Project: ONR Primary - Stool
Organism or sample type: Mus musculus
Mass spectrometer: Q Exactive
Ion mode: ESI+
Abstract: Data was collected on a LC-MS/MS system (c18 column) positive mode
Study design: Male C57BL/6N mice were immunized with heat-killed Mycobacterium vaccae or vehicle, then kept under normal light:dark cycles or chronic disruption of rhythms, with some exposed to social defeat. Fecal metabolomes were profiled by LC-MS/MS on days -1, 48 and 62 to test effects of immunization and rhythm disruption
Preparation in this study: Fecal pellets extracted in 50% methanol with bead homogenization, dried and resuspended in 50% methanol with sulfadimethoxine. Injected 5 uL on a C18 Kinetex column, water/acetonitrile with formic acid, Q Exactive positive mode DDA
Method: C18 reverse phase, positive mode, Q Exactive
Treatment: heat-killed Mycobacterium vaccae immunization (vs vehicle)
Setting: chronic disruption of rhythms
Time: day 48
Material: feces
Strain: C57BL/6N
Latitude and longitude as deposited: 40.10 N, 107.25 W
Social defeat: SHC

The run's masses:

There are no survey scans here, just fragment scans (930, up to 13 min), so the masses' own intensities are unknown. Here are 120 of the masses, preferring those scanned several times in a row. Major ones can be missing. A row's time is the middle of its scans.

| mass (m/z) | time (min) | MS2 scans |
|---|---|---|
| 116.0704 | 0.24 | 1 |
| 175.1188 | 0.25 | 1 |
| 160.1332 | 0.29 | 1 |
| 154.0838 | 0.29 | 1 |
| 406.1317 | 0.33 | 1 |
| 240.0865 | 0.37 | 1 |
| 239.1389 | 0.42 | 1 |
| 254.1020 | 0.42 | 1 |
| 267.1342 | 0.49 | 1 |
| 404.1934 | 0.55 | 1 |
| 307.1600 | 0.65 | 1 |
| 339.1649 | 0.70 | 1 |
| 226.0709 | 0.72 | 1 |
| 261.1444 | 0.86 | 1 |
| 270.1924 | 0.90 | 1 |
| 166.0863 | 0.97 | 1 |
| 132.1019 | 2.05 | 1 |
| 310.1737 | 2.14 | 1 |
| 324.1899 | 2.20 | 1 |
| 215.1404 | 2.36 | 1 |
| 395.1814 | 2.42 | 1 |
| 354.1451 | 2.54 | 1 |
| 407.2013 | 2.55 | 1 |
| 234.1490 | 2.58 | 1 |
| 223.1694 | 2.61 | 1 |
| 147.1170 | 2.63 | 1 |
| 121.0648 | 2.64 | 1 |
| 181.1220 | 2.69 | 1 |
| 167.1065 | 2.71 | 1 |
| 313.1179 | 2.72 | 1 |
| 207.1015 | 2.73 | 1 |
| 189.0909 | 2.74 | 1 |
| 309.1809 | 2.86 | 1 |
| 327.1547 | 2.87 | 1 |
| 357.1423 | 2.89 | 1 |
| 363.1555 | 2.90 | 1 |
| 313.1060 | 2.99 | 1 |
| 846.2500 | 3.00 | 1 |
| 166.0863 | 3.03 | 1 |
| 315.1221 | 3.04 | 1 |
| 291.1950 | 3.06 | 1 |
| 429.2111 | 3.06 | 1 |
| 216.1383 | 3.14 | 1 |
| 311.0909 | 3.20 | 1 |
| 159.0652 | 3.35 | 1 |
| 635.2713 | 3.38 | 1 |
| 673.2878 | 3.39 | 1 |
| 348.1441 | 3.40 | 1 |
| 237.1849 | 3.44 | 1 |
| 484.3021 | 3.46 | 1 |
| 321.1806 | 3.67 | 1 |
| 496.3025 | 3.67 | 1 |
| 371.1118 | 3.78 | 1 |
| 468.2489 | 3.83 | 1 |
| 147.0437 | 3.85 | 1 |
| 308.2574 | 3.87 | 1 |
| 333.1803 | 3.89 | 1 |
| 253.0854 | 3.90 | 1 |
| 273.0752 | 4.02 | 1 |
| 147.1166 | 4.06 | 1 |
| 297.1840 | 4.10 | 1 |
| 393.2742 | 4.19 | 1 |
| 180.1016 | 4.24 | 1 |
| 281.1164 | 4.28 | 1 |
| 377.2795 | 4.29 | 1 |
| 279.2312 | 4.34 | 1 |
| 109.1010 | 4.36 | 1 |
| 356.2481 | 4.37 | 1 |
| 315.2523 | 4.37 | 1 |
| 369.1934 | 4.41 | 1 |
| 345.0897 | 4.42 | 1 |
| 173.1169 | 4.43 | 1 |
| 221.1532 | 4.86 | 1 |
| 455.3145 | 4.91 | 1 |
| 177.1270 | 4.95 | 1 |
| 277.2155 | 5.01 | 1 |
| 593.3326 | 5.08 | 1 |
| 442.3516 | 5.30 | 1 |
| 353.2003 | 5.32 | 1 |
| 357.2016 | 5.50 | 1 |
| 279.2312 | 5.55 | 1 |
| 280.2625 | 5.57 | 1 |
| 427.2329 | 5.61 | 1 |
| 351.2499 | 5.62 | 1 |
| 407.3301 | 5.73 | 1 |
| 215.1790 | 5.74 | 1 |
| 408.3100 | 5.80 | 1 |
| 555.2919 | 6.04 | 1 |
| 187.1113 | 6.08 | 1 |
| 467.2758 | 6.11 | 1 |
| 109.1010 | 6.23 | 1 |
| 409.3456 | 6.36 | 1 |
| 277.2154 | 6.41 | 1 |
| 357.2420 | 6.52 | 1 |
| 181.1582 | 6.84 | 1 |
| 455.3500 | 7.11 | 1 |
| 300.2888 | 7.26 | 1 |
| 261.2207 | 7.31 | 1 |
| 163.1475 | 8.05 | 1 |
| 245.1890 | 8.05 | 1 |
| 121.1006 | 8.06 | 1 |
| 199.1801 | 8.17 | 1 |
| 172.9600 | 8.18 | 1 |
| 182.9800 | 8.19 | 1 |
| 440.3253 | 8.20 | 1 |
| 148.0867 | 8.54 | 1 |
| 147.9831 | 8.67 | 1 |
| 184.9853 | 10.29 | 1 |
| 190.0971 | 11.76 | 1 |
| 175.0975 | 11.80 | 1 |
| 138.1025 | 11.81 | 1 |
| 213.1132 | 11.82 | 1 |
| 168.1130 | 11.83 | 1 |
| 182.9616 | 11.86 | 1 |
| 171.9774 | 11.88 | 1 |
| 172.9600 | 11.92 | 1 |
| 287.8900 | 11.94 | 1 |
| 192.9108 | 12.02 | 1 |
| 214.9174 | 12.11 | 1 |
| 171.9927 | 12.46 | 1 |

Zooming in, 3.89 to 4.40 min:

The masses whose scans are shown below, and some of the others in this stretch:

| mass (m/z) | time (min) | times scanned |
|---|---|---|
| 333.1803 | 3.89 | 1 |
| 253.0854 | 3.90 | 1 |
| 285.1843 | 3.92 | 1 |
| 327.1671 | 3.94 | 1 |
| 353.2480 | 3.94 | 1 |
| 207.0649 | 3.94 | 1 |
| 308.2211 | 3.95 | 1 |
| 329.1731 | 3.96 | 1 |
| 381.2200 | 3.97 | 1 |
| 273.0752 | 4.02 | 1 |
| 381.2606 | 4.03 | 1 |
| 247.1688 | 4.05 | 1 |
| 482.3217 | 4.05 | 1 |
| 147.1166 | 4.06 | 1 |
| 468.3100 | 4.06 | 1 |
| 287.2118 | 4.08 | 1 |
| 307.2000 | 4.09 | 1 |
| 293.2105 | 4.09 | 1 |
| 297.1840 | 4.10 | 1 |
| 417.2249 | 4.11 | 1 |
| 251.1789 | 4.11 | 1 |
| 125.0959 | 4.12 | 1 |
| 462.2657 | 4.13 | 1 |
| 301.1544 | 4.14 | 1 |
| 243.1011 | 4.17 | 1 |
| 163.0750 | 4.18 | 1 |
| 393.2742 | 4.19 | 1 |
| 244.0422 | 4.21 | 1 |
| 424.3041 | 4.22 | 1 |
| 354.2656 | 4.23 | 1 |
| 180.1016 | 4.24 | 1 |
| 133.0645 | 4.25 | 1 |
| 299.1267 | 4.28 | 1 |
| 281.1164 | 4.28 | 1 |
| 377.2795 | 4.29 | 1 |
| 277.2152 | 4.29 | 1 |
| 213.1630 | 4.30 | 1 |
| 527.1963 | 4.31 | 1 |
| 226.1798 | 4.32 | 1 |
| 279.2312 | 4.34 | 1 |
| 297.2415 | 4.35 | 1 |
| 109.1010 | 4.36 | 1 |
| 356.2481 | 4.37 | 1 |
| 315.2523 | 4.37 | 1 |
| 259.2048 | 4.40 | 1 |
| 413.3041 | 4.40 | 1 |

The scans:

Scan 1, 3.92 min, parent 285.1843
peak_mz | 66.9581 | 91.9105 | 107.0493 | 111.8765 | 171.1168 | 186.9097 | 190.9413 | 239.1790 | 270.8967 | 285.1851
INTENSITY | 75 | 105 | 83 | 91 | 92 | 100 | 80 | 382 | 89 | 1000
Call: Best ion formula, uncertain: C19H25O2+.
Fragment ions: m/z 285.1851 C19H25O2+ precursor; m/z 239.1790 C18H23+ loss of CH2O2; m/z 171.1168 C13H15+ loss of C6H10O2; m/z 107.0493 C7H7O+ loss of C12H18O

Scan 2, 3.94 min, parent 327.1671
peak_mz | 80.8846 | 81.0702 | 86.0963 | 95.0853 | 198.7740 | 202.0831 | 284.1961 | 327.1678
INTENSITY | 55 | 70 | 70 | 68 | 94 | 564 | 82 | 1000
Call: Best ion formula, uncertain: C17H24N2NaO3+.
Fragment ions: m/z 327.1678 C17H24N2NaO3+ precursor; m/z 202.0831 C10H13NNaO2+ loss of C7H11NO; m/z 95.0853 C7H11+; m/z 86.0963 C5H12N+; m/z 81.0702 C6H9+

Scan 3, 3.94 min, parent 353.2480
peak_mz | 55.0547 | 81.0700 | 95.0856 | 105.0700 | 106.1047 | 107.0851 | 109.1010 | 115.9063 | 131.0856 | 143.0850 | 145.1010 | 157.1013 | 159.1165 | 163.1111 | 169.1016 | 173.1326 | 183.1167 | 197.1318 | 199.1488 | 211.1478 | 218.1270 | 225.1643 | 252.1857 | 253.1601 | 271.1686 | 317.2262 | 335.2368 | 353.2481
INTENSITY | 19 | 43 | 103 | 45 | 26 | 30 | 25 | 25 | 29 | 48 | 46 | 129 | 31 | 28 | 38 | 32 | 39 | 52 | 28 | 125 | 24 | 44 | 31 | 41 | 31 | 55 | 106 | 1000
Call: Best ion formula, uncertain: C24H33O2+.
Fragment ions: m/z 353.2481 C24H33O2+ precursor; m/z 335.2368 C24H31O+ loss of H2O; m/z 317.2262 C24H29+ loss of 2 H2O; m/z 271.1686 C18H23O2+ loss of C6H10; m/z 225.1643 C17H21+ loss of C7H12O2; m/z 211.1478 C16H19+ loss of C8H14O2; m/z 199.1488 C15H19+ loss of C9H14O2; m/z 197.1318 C15H17+ loss of C9H16O2; m/z 183.1167 C14H15+ loss of C10H18O2; m/z 173.1326 C13H17+ loss of C11H16O2; m/z 169.1016 C13H13+ loss of C11H20O2; m/z 163.1111 C11H15O+ loss of C13H18O; m/z 159.1165 C12H15+ loss of C12H18O2; m/z 157.1013 C12H13+ loss of C12H20O2; m/z 145.1010 C11H13+; m/z 143.0850 C11H11+; m/z 131.0856 C10H11+; m/z 109.1010 C8H13+; m/z 107.0851 C8H11+; m/z 105.0700 C8H9+; m/z 95.0856 C7H11+; m/z 81.0700 C6H9+; m/z 55.0547 C4H7+
Possible structures (probability): 6% CC(CCC(=O)O)C1CCC2C3C(O)C=C4CC(O)C=CC4(C)C3CCC12C as [M+H-2H2O]+ (in silico); 3% CC(C=CC(=O)O)C1CCC2C3C=CC4=CC=CCC4(C)C3CCC12C as [M+H]+; 3% 3-Oxo-5beta-chola-8(14),11-dien-24-oic Acid, CC(CCC(=O)O)C1CCC2=C3CCC4CC(=O)CCC4(C)C3C=CC21C as [M+H-H2O]+; 88% something else

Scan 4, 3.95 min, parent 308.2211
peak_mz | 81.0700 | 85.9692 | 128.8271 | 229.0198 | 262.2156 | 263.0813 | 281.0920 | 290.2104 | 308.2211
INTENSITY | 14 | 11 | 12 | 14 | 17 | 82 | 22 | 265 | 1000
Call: The ion is C18H30NO3+. This scan alone may not settle the call.
Fragment ions: m/z 308.2211 C18H30NO3+ precursor; m/z 290.2104 C18H28NO2+ loss of H2O; m/z 262.2156 C17H28NO+ loss of CH2O2; m/z 81.0700 C6H9+
Possible structures for C18H29NO3 [M+H]+ (probability): 22% O=C(O)CC1(CN2CC3(CCCCC3)CC2=O)CCCCC1; 78% something else

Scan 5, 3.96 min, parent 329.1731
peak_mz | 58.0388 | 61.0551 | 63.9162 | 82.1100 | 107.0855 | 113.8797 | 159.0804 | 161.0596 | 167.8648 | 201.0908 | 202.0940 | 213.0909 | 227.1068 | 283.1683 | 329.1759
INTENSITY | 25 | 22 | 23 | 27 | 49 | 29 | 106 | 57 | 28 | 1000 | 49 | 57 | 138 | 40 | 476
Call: C20H25O4+; most likely C20H24O4 as [M+H]+. No structure assigned. Class: Prenol lipids.
Fragment ions: m/z 329.1759 C20H25O4+ precursor; m/z 283.1683 C19H23O2+ loss of CH2O2; m/z 227.1068 C15H15O2+ loss of C5H10O2; m/z 213.0909 C14H13O2+ loss of C6H12O2; m/z 201.0908 C13H13O2+ loss of C7H12O2; m/z 161.0596 C10H9O2+ loss of C10H16O2; m/z 159.0804 C11H11O+ loss of C9H14O3; m/z 107.0855 C8H11+
Possible structures for C20H24O4 [M+H]+ (probability): 10% CC1OC(=O)c2cc3c(cc21)CCC1C(C)(C(=O)O)CCCC31C; 90% something else

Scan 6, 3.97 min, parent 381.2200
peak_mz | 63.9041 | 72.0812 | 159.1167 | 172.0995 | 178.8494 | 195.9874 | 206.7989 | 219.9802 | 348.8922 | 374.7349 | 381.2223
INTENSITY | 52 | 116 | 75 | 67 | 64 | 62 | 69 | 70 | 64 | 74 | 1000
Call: C20H33N2O3S+; most likely C20H32N2O3S as [M+H]+. No structure assigned.

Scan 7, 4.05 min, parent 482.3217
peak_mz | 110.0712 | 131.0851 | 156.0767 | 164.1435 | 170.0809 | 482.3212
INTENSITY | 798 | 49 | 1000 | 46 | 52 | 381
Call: Best ion formula, uncertain: C25H44N3O6+. This scan alone may not settle the call.
Fragment ions: m/z 482.3212 C25H44N3O6+ precursor; m/z 170.0809 C8H12NO3+; m/z 164.1435 C11H18N+; m/z 156.0767 C6H10N3O2+; m/z 131.0851 C10H11+; m/z 110.0712 C5H8N3+

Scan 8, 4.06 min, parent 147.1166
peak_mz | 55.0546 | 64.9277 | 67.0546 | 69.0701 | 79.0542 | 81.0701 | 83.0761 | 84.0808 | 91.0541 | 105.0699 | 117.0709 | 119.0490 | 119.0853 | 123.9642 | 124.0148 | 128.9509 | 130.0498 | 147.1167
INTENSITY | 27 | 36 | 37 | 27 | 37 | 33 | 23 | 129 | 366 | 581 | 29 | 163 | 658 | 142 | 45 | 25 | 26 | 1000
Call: Neutral losses: C2H4 to 119.0853, C3H6 to 105.0699, C4H8 to 91.0541. By mass alone: 119.0853 C9H11+, 105.0699 C8H9+, 91.0541 C7H7+, 79.0542 C6H7+, 67.0546 C5H7+. Commonly read as 91.0541 (benzyl or tropylium), though other structures fit.

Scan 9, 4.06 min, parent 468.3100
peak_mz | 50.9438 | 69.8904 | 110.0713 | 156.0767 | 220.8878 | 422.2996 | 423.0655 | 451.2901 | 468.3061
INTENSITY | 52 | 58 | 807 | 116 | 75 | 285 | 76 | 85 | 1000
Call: By mass alone: 156.0767 C6H10N3O2+, 110.0713 C5H8N3+. Commonly read as 110.0713 (histidine immonium), though other structures fit.

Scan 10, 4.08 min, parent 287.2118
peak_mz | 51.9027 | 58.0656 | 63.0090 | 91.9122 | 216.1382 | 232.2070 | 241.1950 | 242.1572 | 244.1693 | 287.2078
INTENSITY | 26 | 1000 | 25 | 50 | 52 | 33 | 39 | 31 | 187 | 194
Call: Ranked ion formulas (unconfirmed): C18H27N2O+, score 0.80. Top candidate: [M+H]+ of C18H26N2O. Under C18H27N2O+: assigned ions: 244.1693 C16H22NO+, 216.1382 C14H18NO+, 58.0656 C3H8N+.

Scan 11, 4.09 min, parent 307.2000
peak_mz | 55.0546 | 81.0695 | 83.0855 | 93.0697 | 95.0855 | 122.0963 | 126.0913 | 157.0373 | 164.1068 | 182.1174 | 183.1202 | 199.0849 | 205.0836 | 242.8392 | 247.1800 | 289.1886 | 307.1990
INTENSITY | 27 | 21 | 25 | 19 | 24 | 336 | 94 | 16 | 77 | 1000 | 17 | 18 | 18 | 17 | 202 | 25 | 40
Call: Best ion formula, uncertain: C17H27N2O3+.
Fragment ions: m/z 307.1990 C17H27N2O3+ precursor; m/z 247.1800 C15H23N2O+ loss of C2H4O2; m/z 182.1174 C10H16NO2+ loss of C7H11NO; m/z 164.1068 C10H14NO+ loss of C7H13NO2; m/z 126.0913 C7H12NO+ loss of C10H15NO2; m/z 122.0963 C8H12N+ loss of C9H15NO3

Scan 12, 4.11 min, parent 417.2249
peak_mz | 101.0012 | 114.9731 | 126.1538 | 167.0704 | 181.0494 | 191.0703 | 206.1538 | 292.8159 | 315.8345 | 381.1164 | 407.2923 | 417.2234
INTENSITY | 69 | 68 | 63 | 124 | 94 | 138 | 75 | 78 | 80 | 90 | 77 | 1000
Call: Best ion formula, uncertain: C22H34NaO6+. This scan alone may not settle the call.

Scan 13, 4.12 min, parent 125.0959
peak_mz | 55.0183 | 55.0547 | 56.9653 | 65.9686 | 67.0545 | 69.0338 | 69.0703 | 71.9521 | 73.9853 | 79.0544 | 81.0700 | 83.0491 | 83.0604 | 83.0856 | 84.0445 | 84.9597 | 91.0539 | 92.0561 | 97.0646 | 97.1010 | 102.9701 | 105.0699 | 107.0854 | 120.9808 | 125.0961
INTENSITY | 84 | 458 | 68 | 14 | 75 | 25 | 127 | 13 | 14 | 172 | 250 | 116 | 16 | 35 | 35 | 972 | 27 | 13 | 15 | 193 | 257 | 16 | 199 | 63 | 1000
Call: C8H13O+; most likely C8H12O as [M+H]+. No structure assigned.
Fragment ions: m/z 125.0961 C8H13O+ precursor; m/z 107.0854 C8H11+ loss of H2O; m/z 97.1010 C7H13+ loss of CO; m/z 83.0491 C5H7O+ loss of C3H6; m/z 81.0700 C6H9+ loss of C2H4O; m/z 79.0544 C6H7+ loss of C2H6O; m/z 69.0703 C5H9+ loss of C3H4O; m/z 67.0545 C5H7+ loss of C3H6O; m/z 55.0547 C4H7+ loss of C4H6O; m/z 55.0183 C3H3O+ loss of C5H10
Possible structures for C8H12O [M+H]+ (probability): 4% 3,5-Dimethyl-2-cyclohexen-1-one, CC1=CC(=O)CC(C)C1; 4% 3,4-dimethylcyclohex-2-en-1-one, CC1=CC(=O)CCC1C; 4% 2,5-dimethylcyclohex-2-en-1-one, CC1=CCC(C)CC1=O; 88% something else

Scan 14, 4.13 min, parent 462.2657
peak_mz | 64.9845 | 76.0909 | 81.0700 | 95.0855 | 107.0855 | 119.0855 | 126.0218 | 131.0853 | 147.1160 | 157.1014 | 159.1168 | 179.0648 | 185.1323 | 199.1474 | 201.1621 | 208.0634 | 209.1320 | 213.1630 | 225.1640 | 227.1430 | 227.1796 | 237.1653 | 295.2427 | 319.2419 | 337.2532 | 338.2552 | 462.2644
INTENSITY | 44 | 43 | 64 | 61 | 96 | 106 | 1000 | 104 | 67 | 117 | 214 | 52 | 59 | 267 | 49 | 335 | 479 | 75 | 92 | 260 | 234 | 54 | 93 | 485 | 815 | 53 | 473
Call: Best ion formula, uncertain: C26H40NO4S+.
Fragment ions: m/z 462.2644 C26H40NO4S+ precursor; m/z 337.2532 C24H33O+ loss of C2H7NO3S; m/z 319.2419 C24H31+; m/z 295.2427 C22H31+ loss of C4H9NO4S; m/z 227.1796 C17H23+; m/z 227.1430 C16H19O+; m/z 225.1640 C17H21+; m/z 213.1630 C16H21+; m/z 209.1320 C16H17+; m/z 208.0634 C7H14NO4S+; m/z 199.1474 C15H19+; m/z 185.1323 C14H17+; m/z 159.1168 C12H15+; m/z 157.1014 C12H13+; m/z 147.1160 C11H15+; m/z 131.0853 C10H11+; m/z 126.0218 C2H8NO3S+; m/z 119.0855 C9H11+; m/z 107.0855 C8H11+; m/z 95.0855 C7H11+; m/z 81.0700 C6H9+

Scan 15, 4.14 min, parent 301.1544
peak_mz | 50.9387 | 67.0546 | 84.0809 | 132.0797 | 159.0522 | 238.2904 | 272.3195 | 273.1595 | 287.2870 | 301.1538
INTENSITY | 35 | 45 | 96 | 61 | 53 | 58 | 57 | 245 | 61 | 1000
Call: Best ion formula, uncertain: C17H21N2O3+.
Fragment ions: m/z 301.1538 C17H21N2O3+ precursor; m/z 273.1595 C16H21N2O2+ loss of CO; m/z 132.0797 C9H10N+ loss of C8H11NO3; m/z 84.0809 C5H10N+; m/z 67.0546 C5H7+

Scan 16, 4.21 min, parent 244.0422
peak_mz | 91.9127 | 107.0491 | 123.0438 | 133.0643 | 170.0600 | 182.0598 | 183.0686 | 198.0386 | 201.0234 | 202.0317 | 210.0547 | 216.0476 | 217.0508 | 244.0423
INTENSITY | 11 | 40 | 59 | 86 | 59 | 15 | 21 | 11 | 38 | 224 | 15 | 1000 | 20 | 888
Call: Best ion formula, uncertain: C13H10NO2S+.
Fragment ions: m/z 244.0423 C13H10NO2S+ precursor; m/z 216.0476 C12H10NOS+ loss of CO; m/z 202.0317 C11H8NOS+ loss of C2H2O; m/z 170.0600 C11H8NO+ loss of C2H2OS; m/z 123.0438 C7H7O2+ loss of C6H3NS; m/z 107.0491 C7H7O+ loss of C6H3NOS

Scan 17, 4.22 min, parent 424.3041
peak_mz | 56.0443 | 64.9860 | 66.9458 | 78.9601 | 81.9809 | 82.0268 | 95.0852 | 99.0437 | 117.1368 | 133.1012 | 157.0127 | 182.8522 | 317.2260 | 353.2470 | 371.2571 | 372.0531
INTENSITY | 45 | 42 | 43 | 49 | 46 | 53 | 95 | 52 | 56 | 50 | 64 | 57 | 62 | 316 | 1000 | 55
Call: The ion is C24H42NO5+.
Fragment ions: m/z 371.2571 C24H35O3+ loss of 2 H2O + NH3; m/z 353.2470 C24H33O2+; m/z 157.0127 C6H5O5+; m/z 133.1012 C10H13+; m/z 99.0437 C5H7O2+; m/z 95.0852 C7H11+

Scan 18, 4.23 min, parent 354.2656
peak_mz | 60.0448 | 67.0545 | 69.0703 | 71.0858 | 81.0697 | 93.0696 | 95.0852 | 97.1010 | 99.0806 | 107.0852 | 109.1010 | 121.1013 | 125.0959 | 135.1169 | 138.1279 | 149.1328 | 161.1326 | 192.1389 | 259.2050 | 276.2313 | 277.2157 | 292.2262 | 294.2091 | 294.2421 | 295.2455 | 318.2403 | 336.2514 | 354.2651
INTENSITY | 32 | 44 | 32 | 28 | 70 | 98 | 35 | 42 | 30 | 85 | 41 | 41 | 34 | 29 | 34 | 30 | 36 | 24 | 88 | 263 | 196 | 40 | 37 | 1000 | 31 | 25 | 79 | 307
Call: The ion is C20H36NO4+.
Fragment ions: m/z 354.2651 C20H36NO4+ precursor; m/z 294.2421 C18H32NO2+ loss of C2H4O2; m/z 292.2262 C18H30NO2+ loss of C2H6O2; m/z 277.2157 C18H29O2+ loss of C2H7NO2; m/z 276.2313 C18H30NO+ loss of C2H6O3; m/z 259.2050 C18H27O+; m/z 121.1013 C9H13+; m/z 109.1010 C8H13+; m/z 107.0852 C8H11+; m/z 97.1010 C7H13+; m/z 93.0696 C7H9+; m/z 81.0697 C6H9+; m/z 67.0545 C5H7+

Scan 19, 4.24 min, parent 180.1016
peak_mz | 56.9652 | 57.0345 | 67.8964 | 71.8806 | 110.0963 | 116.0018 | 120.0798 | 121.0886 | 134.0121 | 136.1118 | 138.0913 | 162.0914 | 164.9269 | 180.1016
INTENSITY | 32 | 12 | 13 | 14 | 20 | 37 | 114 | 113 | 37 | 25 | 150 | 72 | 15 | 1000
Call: The ion is C10H14NO2+. This scan alone may not settle the call.
Fragment ions: m/z 180.1016 C10H14NO2+ precursor; m/z 162.0914 C10H12NO+ loss of H2O; m/z 138.0913 C8H12NO+ loss of C2H2O; m/z 136.1118 C9H14N+ loss of CO2; m/z 121.0886 C8H11N+•; m/z 120.0798 C8H10N+ loss of C2H4O2; m/z 110.0963 C7H12N+ loss of C3H2O2

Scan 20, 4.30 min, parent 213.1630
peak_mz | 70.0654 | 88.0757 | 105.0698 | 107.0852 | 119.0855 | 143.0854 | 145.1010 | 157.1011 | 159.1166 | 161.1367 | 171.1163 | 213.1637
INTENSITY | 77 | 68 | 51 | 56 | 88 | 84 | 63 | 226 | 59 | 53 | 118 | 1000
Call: Neutral losses: C3H6 to 171.1163, C4H8 to 157.1011, C5H8 to 145.1010. By mass alone: 171.1163 C13H15+, 159.1166 C12H15+, 157.1011 C12H13+, 145.1010 C11H13+, 143.0854 C11H11+, 119.0855 C9H11+, 107.0852 C8H11+, 105.0698 C8H9+.

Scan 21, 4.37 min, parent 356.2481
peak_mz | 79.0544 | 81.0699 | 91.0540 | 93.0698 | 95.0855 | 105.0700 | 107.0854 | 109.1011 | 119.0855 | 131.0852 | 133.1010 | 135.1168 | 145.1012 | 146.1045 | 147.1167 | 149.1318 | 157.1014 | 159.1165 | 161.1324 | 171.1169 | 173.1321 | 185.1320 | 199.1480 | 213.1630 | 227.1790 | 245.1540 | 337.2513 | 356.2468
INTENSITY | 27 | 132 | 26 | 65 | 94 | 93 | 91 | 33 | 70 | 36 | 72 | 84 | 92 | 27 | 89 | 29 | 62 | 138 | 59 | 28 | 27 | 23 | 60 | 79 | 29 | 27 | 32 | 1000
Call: By mass alone: 161.1324 C12H17+, 149.1318 C11H17+, 147.1167 C11H15+, 145.1012 C11H13+, 135.1168 C10H15+, 133.1010 C10H13+, 131.0852 C10H11+, 119.0855 C9H11+, 109.1011 C8H13+, 107.0854 C8H11+, 105.0700 C8H9+, 95.0855 C7H11+, 93.0698 C7H9+, 91.0540 C7H7+, 81.0699 C6H9+, 79.0544 C6H7+. Commonly read as 91.0540 (benzyl or tropylium), though other structures fit.

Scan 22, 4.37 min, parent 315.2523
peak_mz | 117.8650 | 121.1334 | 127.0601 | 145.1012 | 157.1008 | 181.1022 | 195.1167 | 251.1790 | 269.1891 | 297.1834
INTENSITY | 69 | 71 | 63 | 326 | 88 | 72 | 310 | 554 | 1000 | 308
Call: The ion is C18H35O4+. This ion alone may not settle the call. Much of the strong signal is not assigned to this ion.

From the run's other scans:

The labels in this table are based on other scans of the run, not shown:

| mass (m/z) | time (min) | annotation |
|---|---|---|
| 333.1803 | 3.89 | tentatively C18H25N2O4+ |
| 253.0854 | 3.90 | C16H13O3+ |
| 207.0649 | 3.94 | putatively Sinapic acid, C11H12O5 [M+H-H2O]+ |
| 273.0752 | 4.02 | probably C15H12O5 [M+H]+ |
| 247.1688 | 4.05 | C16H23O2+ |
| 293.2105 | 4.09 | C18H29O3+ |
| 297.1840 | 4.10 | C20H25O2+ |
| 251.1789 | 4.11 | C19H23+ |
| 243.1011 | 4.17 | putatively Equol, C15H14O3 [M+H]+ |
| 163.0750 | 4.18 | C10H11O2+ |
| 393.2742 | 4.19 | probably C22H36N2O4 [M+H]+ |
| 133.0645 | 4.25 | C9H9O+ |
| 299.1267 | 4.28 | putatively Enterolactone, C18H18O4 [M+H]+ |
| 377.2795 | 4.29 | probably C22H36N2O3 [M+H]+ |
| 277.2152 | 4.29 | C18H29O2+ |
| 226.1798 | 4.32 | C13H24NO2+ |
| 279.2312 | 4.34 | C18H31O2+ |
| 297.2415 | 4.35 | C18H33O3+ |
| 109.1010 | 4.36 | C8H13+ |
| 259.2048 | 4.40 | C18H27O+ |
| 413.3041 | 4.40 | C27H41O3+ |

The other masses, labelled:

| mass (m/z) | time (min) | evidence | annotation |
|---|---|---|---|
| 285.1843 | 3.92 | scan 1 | tentatively C19H25O2+ |
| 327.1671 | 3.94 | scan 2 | tentatively C17H24N2NaO3+ |
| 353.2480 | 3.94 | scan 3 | tentatively C24H33O2+ |
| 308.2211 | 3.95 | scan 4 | probably C18H30NO3+ |
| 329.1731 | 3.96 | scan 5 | probably C20H24O4 [M+H]+ |
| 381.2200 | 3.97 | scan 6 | probably C20H32N2O3S [M+H]+ |
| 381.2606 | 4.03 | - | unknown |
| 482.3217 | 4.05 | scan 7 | tentatively C25H44N3O6+ |
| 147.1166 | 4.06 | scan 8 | unknown |
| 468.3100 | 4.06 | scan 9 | unknown |
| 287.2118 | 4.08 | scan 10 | unknown |
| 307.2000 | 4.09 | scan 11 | tentatively C17H27N2O3+ |
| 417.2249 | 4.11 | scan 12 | tentatively C22H34NaO6+ |
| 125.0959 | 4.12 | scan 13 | probably C8H12O [M+H]+ |
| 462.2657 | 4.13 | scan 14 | tentatively C26H40NO4S+ |
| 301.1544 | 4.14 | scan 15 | tentatively C17H21N2O3+ |
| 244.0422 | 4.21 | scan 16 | tentatively C13H10NO2S+ |
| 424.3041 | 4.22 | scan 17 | C24H42NO5+ |
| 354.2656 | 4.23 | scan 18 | C20H36NO4+ |
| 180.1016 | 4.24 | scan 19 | probably C10H14NO2+ |
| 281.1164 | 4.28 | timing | probably [M+H-H2O]+ of the molecule that gives 299.1267 (putatively Enterolactone) |
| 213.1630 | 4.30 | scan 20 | unknown |
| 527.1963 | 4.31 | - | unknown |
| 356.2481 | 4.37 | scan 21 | unknown |
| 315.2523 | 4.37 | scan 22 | probably C18H35O4+ (the spectrum may be mixed) |

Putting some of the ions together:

- At 4.28 min, 2 masses probably come from one molecule, putatively Enterolactone (C18H18O4): 299.1267 [M+H]+ and 281.1164 [M+H-H2O]+.